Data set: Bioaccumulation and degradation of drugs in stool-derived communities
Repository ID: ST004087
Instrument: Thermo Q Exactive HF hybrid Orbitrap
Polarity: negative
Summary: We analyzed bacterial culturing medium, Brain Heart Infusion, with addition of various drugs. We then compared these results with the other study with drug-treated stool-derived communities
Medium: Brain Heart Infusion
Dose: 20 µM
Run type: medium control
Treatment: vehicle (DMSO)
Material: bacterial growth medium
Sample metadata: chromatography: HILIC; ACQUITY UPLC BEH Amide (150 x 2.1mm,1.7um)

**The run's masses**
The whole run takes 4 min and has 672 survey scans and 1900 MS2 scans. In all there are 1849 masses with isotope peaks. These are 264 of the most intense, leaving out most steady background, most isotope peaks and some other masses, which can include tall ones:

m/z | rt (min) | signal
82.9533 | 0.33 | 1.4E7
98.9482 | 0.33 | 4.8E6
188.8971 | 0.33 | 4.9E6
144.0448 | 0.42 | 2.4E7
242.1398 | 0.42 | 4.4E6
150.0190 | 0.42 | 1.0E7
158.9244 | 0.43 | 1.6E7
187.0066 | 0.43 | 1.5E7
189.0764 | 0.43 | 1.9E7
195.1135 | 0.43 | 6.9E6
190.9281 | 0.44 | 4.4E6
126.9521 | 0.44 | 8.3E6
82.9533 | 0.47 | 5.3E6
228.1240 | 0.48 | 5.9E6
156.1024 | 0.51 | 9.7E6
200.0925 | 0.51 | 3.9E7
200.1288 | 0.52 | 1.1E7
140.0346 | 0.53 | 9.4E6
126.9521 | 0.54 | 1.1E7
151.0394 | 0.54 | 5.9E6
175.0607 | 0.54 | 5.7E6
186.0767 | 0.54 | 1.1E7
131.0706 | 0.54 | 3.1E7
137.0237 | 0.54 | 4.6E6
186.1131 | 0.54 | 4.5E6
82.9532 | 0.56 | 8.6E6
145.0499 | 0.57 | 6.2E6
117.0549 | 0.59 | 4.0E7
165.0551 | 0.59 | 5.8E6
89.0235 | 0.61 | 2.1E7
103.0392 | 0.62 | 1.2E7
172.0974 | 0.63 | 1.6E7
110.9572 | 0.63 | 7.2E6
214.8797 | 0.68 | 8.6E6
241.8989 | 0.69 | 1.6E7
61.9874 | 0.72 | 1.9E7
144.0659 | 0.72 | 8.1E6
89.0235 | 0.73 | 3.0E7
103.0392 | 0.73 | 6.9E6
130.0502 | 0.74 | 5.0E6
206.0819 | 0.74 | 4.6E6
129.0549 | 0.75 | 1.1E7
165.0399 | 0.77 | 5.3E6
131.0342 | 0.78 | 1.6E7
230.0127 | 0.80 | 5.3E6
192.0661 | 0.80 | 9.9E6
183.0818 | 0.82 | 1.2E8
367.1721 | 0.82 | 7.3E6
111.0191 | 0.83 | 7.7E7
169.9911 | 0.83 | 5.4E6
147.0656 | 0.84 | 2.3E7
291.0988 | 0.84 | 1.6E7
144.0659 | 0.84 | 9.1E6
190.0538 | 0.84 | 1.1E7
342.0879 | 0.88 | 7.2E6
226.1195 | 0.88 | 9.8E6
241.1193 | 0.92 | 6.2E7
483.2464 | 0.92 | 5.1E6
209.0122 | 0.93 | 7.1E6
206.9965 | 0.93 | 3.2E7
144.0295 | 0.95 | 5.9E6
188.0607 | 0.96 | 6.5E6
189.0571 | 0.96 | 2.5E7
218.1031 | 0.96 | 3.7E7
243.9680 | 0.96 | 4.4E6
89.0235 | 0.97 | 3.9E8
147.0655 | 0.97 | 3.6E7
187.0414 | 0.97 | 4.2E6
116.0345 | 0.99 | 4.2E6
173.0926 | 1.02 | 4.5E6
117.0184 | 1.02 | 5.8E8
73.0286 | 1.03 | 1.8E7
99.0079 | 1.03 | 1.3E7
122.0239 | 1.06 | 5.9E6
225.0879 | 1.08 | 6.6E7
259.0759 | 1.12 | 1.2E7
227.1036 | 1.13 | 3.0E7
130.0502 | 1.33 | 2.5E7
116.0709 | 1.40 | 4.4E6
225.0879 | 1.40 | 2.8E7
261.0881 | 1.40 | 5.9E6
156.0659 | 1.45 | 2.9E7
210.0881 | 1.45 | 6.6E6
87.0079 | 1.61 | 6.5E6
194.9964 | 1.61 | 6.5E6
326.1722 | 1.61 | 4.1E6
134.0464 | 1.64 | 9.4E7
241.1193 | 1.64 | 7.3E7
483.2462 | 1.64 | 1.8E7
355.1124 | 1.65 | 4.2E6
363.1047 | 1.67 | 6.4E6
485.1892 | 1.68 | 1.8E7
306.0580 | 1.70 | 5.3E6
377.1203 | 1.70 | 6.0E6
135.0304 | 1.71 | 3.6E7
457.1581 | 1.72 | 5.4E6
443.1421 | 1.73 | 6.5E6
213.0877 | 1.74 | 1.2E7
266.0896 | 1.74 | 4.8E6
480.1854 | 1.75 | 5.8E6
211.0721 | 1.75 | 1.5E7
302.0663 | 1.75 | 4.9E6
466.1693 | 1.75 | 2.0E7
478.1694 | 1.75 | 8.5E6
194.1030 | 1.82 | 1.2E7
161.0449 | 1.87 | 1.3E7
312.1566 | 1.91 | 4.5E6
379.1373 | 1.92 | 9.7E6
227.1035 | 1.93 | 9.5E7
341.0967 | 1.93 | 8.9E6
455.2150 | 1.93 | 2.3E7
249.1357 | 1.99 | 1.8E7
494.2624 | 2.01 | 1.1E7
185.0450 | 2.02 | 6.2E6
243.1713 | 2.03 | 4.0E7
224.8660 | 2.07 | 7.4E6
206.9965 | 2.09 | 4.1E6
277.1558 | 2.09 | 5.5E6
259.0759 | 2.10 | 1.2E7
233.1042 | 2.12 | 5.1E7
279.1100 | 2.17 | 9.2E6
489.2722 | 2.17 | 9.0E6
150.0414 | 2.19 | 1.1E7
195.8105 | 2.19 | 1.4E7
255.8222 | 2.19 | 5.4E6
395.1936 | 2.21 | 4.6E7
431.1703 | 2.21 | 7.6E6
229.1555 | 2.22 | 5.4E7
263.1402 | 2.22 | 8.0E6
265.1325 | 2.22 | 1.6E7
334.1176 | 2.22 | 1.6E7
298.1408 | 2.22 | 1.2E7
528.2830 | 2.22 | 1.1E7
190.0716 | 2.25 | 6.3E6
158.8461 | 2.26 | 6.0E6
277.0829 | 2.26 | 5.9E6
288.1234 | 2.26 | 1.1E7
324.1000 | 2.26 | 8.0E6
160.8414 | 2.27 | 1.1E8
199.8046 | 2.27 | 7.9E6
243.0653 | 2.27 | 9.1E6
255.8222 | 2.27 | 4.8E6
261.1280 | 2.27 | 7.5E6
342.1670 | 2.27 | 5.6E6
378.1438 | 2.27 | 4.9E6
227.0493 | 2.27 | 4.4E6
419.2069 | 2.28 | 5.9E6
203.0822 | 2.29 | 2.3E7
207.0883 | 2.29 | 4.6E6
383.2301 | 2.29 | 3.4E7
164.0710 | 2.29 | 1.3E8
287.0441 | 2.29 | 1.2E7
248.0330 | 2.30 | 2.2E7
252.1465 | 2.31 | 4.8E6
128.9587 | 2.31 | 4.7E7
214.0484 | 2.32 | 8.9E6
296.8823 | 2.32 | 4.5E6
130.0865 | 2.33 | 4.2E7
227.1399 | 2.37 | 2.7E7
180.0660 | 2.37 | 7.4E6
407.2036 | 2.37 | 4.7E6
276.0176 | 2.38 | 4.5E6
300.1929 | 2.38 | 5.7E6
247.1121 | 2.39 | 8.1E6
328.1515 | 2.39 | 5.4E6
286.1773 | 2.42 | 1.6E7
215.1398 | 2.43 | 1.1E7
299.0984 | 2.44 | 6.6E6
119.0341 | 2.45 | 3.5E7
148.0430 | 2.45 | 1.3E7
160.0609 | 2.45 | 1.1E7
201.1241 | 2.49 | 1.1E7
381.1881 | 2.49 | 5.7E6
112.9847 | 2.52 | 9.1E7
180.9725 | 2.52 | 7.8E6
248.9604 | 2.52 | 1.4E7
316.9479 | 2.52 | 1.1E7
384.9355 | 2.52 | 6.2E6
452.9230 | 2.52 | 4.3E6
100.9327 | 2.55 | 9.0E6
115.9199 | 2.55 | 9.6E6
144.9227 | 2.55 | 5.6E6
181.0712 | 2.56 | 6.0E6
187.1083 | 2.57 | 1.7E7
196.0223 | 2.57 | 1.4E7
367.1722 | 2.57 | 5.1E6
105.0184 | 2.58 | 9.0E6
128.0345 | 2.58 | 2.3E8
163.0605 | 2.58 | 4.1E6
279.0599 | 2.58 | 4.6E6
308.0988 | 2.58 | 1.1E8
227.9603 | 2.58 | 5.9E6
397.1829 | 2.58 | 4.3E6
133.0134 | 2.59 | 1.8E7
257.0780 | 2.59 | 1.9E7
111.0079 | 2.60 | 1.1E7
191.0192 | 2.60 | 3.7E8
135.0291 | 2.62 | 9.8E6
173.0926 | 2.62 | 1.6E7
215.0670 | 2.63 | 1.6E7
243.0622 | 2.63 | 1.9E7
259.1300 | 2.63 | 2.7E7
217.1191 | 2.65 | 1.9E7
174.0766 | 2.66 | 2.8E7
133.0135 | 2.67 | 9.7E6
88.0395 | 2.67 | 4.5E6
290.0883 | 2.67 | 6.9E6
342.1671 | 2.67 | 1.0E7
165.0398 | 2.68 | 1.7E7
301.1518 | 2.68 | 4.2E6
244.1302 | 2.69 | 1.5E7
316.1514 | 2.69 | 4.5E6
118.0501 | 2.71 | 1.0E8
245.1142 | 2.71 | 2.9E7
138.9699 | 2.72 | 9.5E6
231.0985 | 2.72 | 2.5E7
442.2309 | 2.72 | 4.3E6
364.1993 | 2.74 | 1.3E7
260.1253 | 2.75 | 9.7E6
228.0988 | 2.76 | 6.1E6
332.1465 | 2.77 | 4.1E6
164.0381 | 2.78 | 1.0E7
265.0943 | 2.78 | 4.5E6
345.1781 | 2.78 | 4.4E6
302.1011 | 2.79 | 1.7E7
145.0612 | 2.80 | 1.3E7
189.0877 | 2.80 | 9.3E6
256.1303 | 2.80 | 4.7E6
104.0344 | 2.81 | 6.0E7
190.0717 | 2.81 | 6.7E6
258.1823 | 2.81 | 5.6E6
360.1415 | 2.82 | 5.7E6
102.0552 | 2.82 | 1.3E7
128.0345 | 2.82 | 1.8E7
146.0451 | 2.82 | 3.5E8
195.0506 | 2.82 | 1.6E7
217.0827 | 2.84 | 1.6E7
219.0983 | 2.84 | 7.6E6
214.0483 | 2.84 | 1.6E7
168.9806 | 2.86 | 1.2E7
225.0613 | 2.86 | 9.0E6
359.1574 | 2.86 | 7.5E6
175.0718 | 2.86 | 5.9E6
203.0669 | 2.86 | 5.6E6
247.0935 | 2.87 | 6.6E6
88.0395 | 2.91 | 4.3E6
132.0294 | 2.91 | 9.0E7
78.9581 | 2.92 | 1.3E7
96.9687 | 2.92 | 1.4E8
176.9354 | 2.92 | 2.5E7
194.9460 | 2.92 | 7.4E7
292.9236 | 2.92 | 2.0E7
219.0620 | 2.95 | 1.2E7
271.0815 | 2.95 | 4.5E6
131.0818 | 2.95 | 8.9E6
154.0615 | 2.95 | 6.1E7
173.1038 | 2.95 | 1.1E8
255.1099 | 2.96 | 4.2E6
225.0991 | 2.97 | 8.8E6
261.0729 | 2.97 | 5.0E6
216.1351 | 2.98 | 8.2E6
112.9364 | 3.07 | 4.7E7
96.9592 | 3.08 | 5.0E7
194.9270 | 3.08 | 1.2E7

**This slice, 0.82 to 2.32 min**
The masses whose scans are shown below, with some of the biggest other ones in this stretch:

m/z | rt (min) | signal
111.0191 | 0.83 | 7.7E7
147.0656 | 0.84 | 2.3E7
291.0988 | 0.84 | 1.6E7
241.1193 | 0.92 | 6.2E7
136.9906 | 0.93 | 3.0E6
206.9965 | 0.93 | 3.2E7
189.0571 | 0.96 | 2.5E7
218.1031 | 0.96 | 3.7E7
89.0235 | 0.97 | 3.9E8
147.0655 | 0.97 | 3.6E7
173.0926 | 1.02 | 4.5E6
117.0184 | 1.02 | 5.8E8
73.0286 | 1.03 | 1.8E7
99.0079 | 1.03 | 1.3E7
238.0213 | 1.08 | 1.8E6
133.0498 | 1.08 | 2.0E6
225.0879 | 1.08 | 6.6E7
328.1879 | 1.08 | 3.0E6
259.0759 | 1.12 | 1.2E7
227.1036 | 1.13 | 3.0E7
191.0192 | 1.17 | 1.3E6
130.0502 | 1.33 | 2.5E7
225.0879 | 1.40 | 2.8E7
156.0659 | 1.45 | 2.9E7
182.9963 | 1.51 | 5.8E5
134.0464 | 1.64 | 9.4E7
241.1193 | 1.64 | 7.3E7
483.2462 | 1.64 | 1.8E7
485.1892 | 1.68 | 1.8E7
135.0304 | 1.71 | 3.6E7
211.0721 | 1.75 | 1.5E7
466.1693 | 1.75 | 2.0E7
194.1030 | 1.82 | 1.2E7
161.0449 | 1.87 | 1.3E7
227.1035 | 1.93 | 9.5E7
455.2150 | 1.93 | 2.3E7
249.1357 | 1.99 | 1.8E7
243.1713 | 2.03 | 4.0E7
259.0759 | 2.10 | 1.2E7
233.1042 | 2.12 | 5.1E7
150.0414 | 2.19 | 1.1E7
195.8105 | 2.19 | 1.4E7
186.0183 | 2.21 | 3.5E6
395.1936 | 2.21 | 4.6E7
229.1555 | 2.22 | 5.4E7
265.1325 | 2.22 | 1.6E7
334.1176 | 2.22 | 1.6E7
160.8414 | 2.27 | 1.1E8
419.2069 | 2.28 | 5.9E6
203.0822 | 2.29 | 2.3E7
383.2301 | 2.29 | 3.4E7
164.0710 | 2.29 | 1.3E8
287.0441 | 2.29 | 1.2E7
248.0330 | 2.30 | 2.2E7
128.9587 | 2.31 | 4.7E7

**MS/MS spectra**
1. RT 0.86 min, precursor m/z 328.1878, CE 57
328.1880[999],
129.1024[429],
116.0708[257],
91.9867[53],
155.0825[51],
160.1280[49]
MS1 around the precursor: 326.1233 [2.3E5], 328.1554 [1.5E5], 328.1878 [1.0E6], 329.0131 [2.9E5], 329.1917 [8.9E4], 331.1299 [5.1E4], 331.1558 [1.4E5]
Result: The ion is C15H26N3O5-.
Fragment ions:
  116.0708 = C5H10NO2-
  129.1024 = C6H13N2O-
  155.0825 = C7H11N2O2-
  328.1880 = C15H26N3O5- precursor

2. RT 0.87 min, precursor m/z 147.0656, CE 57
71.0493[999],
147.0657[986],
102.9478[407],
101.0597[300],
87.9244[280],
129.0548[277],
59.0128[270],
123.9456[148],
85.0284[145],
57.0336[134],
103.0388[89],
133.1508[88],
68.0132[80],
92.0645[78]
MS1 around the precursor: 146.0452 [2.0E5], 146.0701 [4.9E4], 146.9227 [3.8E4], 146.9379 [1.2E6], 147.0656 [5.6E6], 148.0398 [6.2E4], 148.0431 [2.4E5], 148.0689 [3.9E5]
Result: The ion is C6H11O4-.
Fragment ions:
  57.0336 = C3H5O- (C3H6O3 lost)
  59.0128 = C2H3O2- (C4H8O2 lost)
  71.0493 = C4H7O- (C2H4O3 lost)
  85.0284 = C4H5O2- (C2H6O2 lost)
  101.0597 = C5H9O2- (CH2O2 lost)
  103.0388 = C4H7O3- (C2H4O lost)
  129.0548 = C6H9O3- (H2O lost)
  147.0657 = C6H11O4- precursor

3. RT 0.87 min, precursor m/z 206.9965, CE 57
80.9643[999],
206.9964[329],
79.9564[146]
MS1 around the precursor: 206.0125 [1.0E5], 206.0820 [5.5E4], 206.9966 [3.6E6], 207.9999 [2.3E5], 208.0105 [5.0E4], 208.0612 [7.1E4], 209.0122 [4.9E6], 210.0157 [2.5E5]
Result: C6H7O6S-; most likely C6H8O6S as [M-H]-. No structure assigned.
Chance of each structure for C6H8O6S [M-H]-:
  hydroxy-[5-(hydroxymethyl)furan-2-yl]methanesulfonic acid, O=S(=O)(O)C(O)c1ccc(CO)o1 (0.31)
  2-(2,5-dioxooxolan-3-yl)ethanesulfonic acid, O=C1CC(CCS(=O)(=O)O)C(=O)O1 (0.05)
  (4-methyl-2,5-dioxooxolan-3-yl)methanesulfonic acid, CC1C(=O)OC(=O)C1CS(=O)(=O)O (0.05)
  4.5-Dimethyl-3-hydroxy-2,5-dihydrofuran-2-one sulfate, CC1=C(OS(=O)(=O)O)C(=O)OC1C (0.03)
  other (0.56)
Fragment ions:
  80.9643 = HO3S-
  206.9964 = C6H7O6S- precursor

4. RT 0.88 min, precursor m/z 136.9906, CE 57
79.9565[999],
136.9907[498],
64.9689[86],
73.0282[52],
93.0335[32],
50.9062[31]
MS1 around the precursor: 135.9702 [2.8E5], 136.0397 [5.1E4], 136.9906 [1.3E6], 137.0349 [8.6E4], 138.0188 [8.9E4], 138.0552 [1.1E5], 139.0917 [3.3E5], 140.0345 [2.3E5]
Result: C3H5O4S-; most likely C3H6O4S as [M-H]-. No structure assigned.
Chance of each structure for C3H6O4S [M-H]-:
  2-oxopropane-1-sulfonic acid, CC(=O)CS(=O)(=O)O (0.12)
  oxiran-2-ylmethanesulfonic acid, O=S(=O)(O)CC1CO1 (0.04)
  other (0.84)
Fragment ions:
  64.9689 = HO2S- (C3H4O2 lost)
  73.0282 = C3H5O2- (O2S lost)
  136.9907 = C3H5O4S- precursor

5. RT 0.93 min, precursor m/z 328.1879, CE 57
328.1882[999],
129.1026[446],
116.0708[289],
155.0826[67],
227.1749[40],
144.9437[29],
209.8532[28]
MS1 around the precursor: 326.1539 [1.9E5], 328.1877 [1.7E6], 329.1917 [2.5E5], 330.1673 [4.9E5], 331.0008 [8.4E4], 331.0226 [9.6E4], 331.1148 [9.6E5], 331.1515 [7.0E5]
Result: The ion is C15H26N3O5-.
Fragment ions:
  116.0708 = C5H10NO2-
  129.1026 = C6H13N2O-
  155.0826 = C7H11N2O2-
  227.1749 = C12H23N2O2-
  328.1882 = C15H26N3O5- precursor

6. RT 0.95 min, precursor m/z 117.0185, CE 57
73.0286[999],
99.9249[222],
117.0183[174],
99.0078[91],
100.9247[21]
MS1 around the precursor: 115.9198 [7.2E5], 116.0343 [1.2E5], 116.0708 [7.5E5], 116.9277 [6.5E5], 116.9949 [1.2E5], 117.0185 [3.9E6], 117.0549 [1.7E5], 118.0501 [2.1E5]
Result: The ion is C4H5O4-.
Fragment ions:
  73.0286 = C3H5O2- (CO2 lost)
  99.0078 = C4H3O3- (H2O lost)
  117.0183 = C4H5O4- precursor

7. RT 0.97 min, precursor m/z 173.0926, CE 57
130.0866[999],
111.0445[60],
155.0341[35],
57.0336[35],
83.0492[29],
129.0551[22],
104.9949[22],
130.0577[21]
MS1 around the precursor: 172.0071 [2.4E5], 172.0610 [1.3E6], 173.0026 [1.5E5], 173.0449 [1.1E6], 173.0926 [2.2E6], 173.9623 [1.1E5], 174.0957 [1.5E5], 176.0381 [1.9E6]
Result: C7H13N2O3-; most likely C7H14N2O3 as [M-H]-. No structure assigned. Class: Carboxylic acids and derivatives.
Chance of each structure for C7H14N2O3 [M-H]-:
  CC(C)CC(NC(N)=O)C(=O)O (0.19)
  2-(carbamoylamino)-3-methylpentanoic acid, CCC(C)C(NC(N)=O)C(=O)O (0.15)
  other (0.66)
Fragment ions:
  111.0445 = C6H7O2- (CH6N2O lost)
  130.0866 = C6H12NO2- (HNCO lost)

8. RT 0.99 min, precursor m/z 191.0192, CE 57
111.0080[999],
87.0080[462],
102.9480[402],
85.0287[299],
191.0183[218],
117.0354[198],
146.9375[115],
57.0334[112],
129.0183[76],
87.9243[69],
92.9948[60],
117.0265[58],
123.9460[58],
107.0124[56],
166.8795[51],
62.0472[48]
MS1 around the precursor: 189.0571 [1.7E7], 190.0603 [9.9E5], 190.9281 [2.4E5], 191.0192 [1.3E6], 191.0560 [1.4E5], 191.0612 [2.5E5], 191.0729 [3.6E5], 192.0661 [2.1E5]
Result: Citric acid, C6H8O7, [M-H]-, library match (level 2). SMILES O=C(O)CC(O)(CC(=O)O)C(=O)O. Belongs to Organic acids and derivatives / Carboxylic acids and derivatives.
Fragment ions:
  57.0334 = C3H5O-
  85.0287 = C4H5O2-
  87.0080 = C3H3O3-
  111.0080 = C5H3O3- (CH4O4 lost)
  129.0183 = C5H5O4- (CH2O3 lost)
  191.0183 = C6H7O7- precursor

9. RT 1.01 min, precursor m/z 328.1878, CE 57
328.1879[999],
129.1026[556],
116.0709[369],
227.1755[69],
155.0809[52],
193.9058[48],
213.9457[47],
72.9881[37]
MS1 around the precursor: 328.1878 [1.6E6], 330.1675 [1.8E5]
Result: The ion is C15H26N3O5-.
Fragment ions:
  116.0709 = C5H10NO2-
  129.1026 = C6H13N2O-
  155.0809 = C7H11N2O2-
  227.1755 = C12H23N2O2-
  328.1879 = C15H26N3O5- precursor

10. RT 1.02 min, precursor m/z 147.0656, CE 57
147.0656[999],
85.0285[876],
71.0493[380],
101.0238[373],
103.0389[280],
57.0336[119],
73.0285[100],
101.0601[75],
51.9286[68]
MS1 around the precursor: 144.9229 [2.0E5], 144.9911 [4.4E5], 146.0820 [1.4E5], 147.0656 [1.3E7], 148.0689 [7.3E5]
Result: The ion is C6H11O4-.
Fragment ions:
  57.0336 = C3H5O- (C3H6O3 lost)
  71.0493 = C4H7O- (C2H4O3 lost)
  73.0285 = C3H5O2- (C3H6O2 lost)
  85.0285 = C4H5O2- (C2H6O2 lost)
  101.0238 = C4H5O3- (C2H6O lost)
  101.0601 = C5H9O2- (CH2O2 lost)
  103.0389 = C4H7O3- (C2H4O lost)
  147.0656 = C6H11O4- precursor

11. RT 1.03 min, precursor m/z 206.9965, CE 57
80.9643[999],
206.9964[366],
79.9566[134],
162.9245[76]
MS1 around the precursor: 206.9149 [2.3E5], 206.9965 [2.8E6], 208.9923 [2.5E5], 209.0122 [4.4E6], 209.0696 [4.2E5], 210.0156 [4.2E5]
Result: C6H7O6S-; most likely C6H8O6S as [M-H]-. No structure assigned.
Chance of each structure for C6H8O6S [M-H]-:
  2-(2,5-dioxooxolan-3-yl)ethanesulfonic acid, O=C1CC(CCS(=O)(=O)O)C(=O)O1 (0.10)
  hydroxy-[5-(hydroxymethyl)furan-2-yl]methanesulfonic acid, O=S(=O)(O)C(O)c1ccc(CO)o1 (0.06)
  other (0.84)
Fragment ions:
  80.9643 = HO3S-
  206.9964 = C6H7O6S- precursor

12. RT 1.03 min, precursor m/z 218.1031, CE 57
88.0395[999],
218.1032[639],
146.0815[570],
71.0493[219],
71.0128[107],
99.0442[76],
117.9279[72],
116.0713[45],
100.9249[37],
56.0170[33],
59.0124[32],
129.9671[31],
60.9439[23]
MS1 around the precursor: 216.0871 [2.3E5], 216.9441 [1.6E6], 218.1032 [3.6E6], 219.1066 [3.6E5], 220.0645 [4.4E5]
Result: [M-H]-, C9H17NO5, CC(C)(CO)C(O)C(=O)NCCC(=O)O, pantothenic acid [level 2] Stereochemistry is not determined. Belongs to Organic oxygen compounds / Organooxygen compounds.
Fragment ions:
  59.0124 = C2H3O2- acetate or sugar cross-ring ion
  71.0128 = C3H3O2-
  71.0493 = C4H7O- from *C(C)(C)CO
  88.0395 = C3H6NO2-
  99.0442 = C5H7O2-
  116.0713 = C5H10NO2-
  146.0815 = C6H12NO3- from *NC(=O)C(O)C(C)(C)CO
  218.1032 = C9H16NO5- precursor

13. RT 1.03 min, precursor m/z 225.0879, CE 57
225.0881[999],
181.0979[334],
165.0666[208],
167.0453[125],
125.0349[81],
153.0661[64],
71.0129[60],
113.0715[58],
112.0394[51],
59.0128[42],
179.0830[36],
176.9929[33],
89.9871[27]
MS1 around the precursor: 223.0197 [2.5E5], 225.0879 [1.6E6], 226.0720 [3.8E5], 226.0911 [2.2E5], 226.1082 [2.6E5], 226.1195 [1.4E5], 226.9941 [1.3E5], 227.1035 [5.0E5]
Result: The ion is C10H13N2O4-. Class: Carboxylic acids and derivatives.
Fragment ions:
  59.0128 = C2H3O2-
  71.0129 = C3H3O2-
  112.0394 = C5H6NO2-
  113.0715 = C5H9N2O-
  125.0349 = C5H5N2O2-
  153.0661 = C7H9N2O2- (C3H4O2 lost)
  165.0666 = C8H9N2O2- (C2H4O2 lost)
  167.0453 = C7H7N2O3- (C3H6O lost)
  181.0979 = C9H13N2O2- (CO2 lost)
  225.0881 = C10H13N2O4- precursor

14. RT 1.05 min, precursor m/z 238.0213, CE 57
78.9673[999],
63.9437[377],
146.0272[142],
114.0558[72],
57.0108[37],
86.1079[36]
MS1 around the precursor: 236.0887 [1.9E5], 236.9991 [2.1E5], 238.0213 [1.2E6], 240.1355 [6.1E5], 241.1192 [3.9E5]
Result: C7H12NO4S2-; most likely C7H13NO4S2 as [M-H]-. No structure assigned. Class: Carboxylic acids and derivatives.
Chance of each structure for C7H13NO4S2 [M-H]-:
  CSSCC(NC(=O)C(C)O)C(=O)O (in silico) (0.08)
  CSSCC(NC(C)C(=O)O)C(=O)O (in silico) (0.07)
  other (0.85)
Fragment ions:
  78.9673 = CH3S2-
  114.0558 = C5H8NO2-
  146.0272 = C5H8NO2S- (C2H4O2S lost)

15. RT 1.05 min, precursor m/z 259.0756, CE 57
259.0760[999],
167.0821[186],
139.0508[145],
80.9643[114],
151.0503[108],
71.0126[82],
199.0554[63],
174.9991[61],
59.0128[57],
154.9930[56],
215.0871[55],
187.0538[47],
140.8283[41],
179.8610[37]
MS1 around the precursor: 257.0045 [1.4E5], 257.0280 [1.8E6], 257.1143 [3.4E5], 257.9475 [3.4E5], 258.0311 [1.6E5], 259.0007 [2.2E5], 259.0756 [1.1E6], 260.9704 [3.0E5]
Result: The ion is C10H15N2O4S-. Class: Carboximidic acids and derivatives.
Fragment ions:
  59.0128 = C2H3O2-
  71.0126 = C3H3O2-
  80.9643 = HO3S-
  139.0508 = C6H7N2O2-
  151.0503 = C7H7N2O2-
  167.0821 = C8H11N2O2- (C2H4O2S lost)
  187.0538 = C7H11N2O2S- (C3H4O2 lost)
  259.0760 = C10H15N2O4S- precursor

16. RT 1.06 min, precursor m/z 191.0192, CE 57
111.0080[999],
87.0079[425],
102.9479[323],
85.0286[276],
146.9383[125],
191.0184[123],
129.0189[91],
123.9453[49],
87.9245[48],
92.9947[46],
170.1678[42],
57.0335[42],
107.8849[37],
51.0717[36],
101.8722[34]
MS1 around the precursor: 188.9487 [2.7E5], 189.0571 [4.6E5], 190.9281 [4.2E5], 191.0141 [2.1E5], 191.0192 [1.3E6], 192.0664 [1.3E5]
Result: Neutral formula C6H8O7 ([M-H]-); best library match Citric acid, SMILES O=C(O)CC(O)(CC(=O)O)C(=O)O. (Organic acids and derivatives / Carboxylic acids and derivatives).
Fragment ions:
  57.0335 = C3H5O-
  85.0286 = C4H5O2-
  87.0079 = C3H3O3-
  111.0080 = C5H3O3- (CH4O4 lost)
  129.0189 = C5H5O4- (CH2O3 lost)
  191.0184 = C6H7O7- precursor

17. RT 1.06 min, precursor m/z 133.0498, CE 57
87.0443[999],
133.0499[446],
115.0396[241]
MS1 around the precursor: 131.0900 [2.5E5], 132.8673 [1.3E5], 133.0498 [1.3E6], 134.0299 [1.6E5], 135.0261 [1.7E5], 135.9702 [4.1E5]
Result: The ion is C5H9O4-.
Fragment ions:
  87.0443 = C4H7O2- (CH2O2 lost)
  115.0396 = C5H7O3- (H2O lost)
  133.0499 = C5H9O4- precursor

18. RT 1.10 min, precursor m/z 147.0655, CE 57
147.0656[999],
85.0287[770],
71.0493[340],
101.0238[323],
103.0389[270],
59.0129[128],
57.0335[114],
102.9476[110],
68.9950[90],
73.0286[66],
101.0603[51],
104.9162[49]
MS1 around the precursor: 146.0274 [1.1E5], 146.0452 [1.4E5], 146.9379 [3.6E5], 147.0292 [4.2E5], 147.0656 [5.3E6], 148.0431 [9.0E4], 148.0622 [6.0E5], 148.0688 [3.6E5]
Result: Best ion formula, uncertain: C6H11O4-.
Fragment ions:
  57.0335 = C3H5O- (C3H6O3 lost)
  59.0129 = C2H3O2- (C4H8O2 lost)
  71.0493 = C4H7O- (C2H4O3 lost)
  73.0286 = C3H5O2- (C3H6O2 lost)
  85.0287 = C4H5O2- (C2H6O2 lost)
  101.0238 = C4H5O3- (C2H6O lost)
  101.0603 = C5H9O2- (CH2O2 lost)
  103.0389 = C4H7O3- (C2H4O lost)
  147.0656 = C6H11O4- precursor

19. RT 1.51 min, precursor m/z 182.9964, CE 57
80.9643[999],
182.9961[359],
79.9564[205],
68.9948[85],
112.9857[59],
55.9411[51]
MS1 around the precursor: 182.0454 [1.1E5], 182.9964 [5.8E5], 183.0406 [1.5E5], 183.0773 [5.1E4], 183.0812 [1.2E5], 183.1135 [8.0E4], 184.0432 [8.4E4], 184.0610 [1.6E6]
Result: C4H7O6S-; most likely C4H8O6S as [M-H]-. No structure assigned.
Chance of each structure for C4H8O6S [M-H]-:
  2-hydroxy-4-sulfobutanoic acid, O=C(O)C(O)CCS(=O)(=O)O (0.17)
  other (0.83)
Fragment ions:
  80.9643 = HO3S-
  112.9857 = C4HO4-
  182.9961 = C4H7O6S- precursor

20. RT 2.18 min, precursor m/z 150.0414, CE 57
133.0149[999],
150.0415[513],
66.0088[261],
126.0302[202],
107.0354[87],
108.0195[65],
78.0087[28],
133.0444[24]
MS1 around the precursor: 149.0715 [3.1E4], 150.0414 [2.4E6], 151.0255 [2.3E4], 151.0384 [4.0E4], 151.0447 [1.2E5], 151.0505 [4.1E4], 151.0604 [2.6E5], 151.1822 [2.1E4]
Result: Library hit: guanine; C5H5N5O; [M-H]-; Nc1nc2nc[nH]c2c(=O)[nH]1. A positional isomer or stereoisomer could give the same spectrum. Class: Organoheterocyclic compounds / Imidazopyrimidines.
Fragment ions:
  78.0087 = C3N3- (C2H4N2O lost)
  107.0354 = C4H3N4- (HNCO lost)
  108.0195 = C4H2N3O- (CH2N2 lost)
  150.0415 = C5H4N5O- precursor

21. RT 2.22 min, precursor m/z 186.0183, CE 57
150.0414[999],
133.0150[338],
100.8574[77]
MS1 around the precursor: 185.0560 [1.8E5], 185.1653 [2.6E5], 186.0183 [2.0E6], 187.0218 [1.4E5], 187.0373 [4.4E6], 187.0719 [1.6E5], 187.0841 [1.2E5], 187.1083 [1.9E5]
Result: Comes out with scan 20, and the two masses fit one molecule, C5H5N5O, as [M-H]- there and [M+Cl]- here. That would make the ion C5H5ClN5O-.
Chance of each structure for C5H6ClN5O [M-H]-:
  6-amino-8-chloro-1,7,8,9-tetrahydropurin-2-one, Nc1[nH]c(=O)nc2c1NC(Cl)N2 (0.14)
  other (0.86)
Fragment ions:
  150.0414 = C5H4N5O- (HCl lost)

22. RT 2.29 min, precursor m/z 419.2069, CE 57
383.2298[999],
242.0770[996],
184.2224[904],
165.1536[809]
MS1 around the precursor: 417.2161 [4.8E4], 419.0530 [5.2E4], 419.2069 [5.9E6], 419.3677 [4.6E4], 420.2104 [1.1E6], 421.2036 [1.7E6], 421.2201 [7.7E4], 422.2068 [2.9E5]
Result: C18H32ClN4O5-; most likely C18H32N4O5 as [M+Cl]-. No structure assigned. Class: Polypeptides. Another ion of the same compound would help confirm this.
Fragment ions:
  383.2298 = C18H31N4O5- (HCl lost)

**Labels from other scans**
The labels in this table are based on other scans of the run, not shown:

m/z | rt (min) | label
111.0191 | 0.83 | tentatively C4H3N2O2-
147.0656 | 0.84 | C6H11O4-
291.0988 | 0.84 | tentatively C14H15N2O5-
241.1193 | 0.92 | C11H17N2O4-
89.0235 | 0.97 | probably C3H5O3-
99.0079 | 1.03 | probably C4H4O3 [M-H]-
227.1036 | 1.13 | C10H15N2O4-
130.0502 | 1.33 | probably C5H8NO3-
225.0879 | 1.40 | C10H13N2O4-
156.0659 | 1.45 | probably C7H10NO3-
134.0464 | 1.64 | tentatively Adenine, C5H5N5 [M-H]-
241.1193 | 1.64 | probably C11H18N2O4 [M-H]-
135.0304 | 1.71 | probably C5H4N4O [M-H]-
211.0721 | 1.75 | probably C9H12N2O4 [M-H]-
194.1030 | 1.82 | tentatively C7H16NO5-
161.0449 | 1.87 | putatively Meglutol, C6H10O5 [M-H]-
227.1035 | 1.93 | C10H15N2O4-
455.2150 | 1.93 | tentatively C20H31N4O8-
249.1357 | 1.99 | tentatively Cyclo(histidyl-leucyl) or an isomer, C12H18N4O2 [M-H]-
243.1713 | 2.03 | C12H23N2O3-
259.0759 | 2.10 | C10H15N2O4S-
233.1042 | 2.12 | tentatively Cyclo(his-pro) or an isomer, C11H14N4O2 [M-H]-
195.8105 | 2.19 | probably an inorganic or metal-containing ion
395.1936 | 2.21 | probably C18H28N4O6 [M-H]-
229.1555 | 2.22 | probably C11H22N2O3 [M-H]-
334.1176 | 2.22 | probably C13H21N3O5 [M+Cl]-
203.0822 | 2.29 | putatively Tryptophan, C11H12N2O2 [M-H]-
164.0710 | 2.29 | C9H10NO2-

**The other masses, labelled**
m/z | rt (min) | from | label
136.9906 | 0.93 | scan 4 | probably C3H6O4S [M-H]-
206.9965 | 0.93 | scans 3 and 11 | probably C6H8O6S [M-H]-
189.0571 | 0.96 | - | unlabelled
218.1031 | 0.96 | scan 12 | putatively pantothenic acid, C9H17NO5 [M-H]-
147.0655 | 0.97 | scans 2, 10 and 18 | C6H11O4-
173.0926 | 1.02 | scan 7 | probably C7H14N2O3 [M-H]-
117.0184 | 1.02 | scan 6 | C4H5O4-
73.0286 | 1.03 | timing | probably an in-source fragment of the molecule that gives 117.0184 (C4H5O4-)
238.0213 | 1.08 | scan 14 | probably C7H13NO4S2 [M-H]-
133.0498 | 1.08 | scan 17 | C5H9O4-
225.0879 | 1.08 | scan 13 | C10H13N2O4-
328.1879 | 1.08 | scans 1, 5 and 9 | C15H26N3O5-
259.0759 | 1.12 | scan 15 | C10H15N2O4S-
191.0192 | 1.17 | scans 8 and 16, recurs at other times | putatively Citric acid, C6H8O7 [M-H]- (perhaps background, or a peak's tail)
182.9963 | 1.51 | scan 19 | probably C4H8O6S [M-H]-
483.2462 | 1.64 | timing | probably [2M-H]- of the molecule that gives 241.1193 (C11H18N2O4)
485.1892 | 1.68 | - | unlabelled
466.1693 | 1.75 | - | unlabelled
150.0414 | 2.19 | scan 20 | putatively guanine, C5H5N5O [M-H]-
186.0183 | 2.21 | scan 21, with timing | probably [M+Cl]- of the molecule that gives 150.0414 (putatively guanine)
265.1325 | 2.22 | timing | probably [M+Cl]- of the molecule that gives 229.1555 (C11H22N2O3)
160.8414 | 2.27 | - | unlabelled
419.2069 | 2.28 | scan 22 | probably C18H32N4O5 [M+Cl]-
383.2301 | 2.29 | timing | probably [M-H]- of the molecule that gives 419.2069 (C18H32N4O5)
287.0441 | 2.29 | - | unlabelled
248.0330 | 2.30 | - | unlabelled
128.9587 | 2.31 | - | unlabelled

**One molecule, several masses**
- At 1.64 min, 2 masses probably come from one molecule, C11H18N2O4: 241.1193 [M-H]- and 483.2462 [2M-H]-.
- At 2.19 min, 2 masses probably come from one molecule, putatively guanine (C5H5N5O): 150.0414 [M-H]- and 186.0183 [M+Cl]-.
- At 2.22 min, 2 masses probably come from one molecule, C11H22N2O3: 229.1555 [M-H]- and 265.1325 [M+Cl]-.
- At 2.28 min, 2 masses probably come from one molecule, C18H32N4O5: 419.2069 [M+Cl]- and 383.2301 [M-H]-.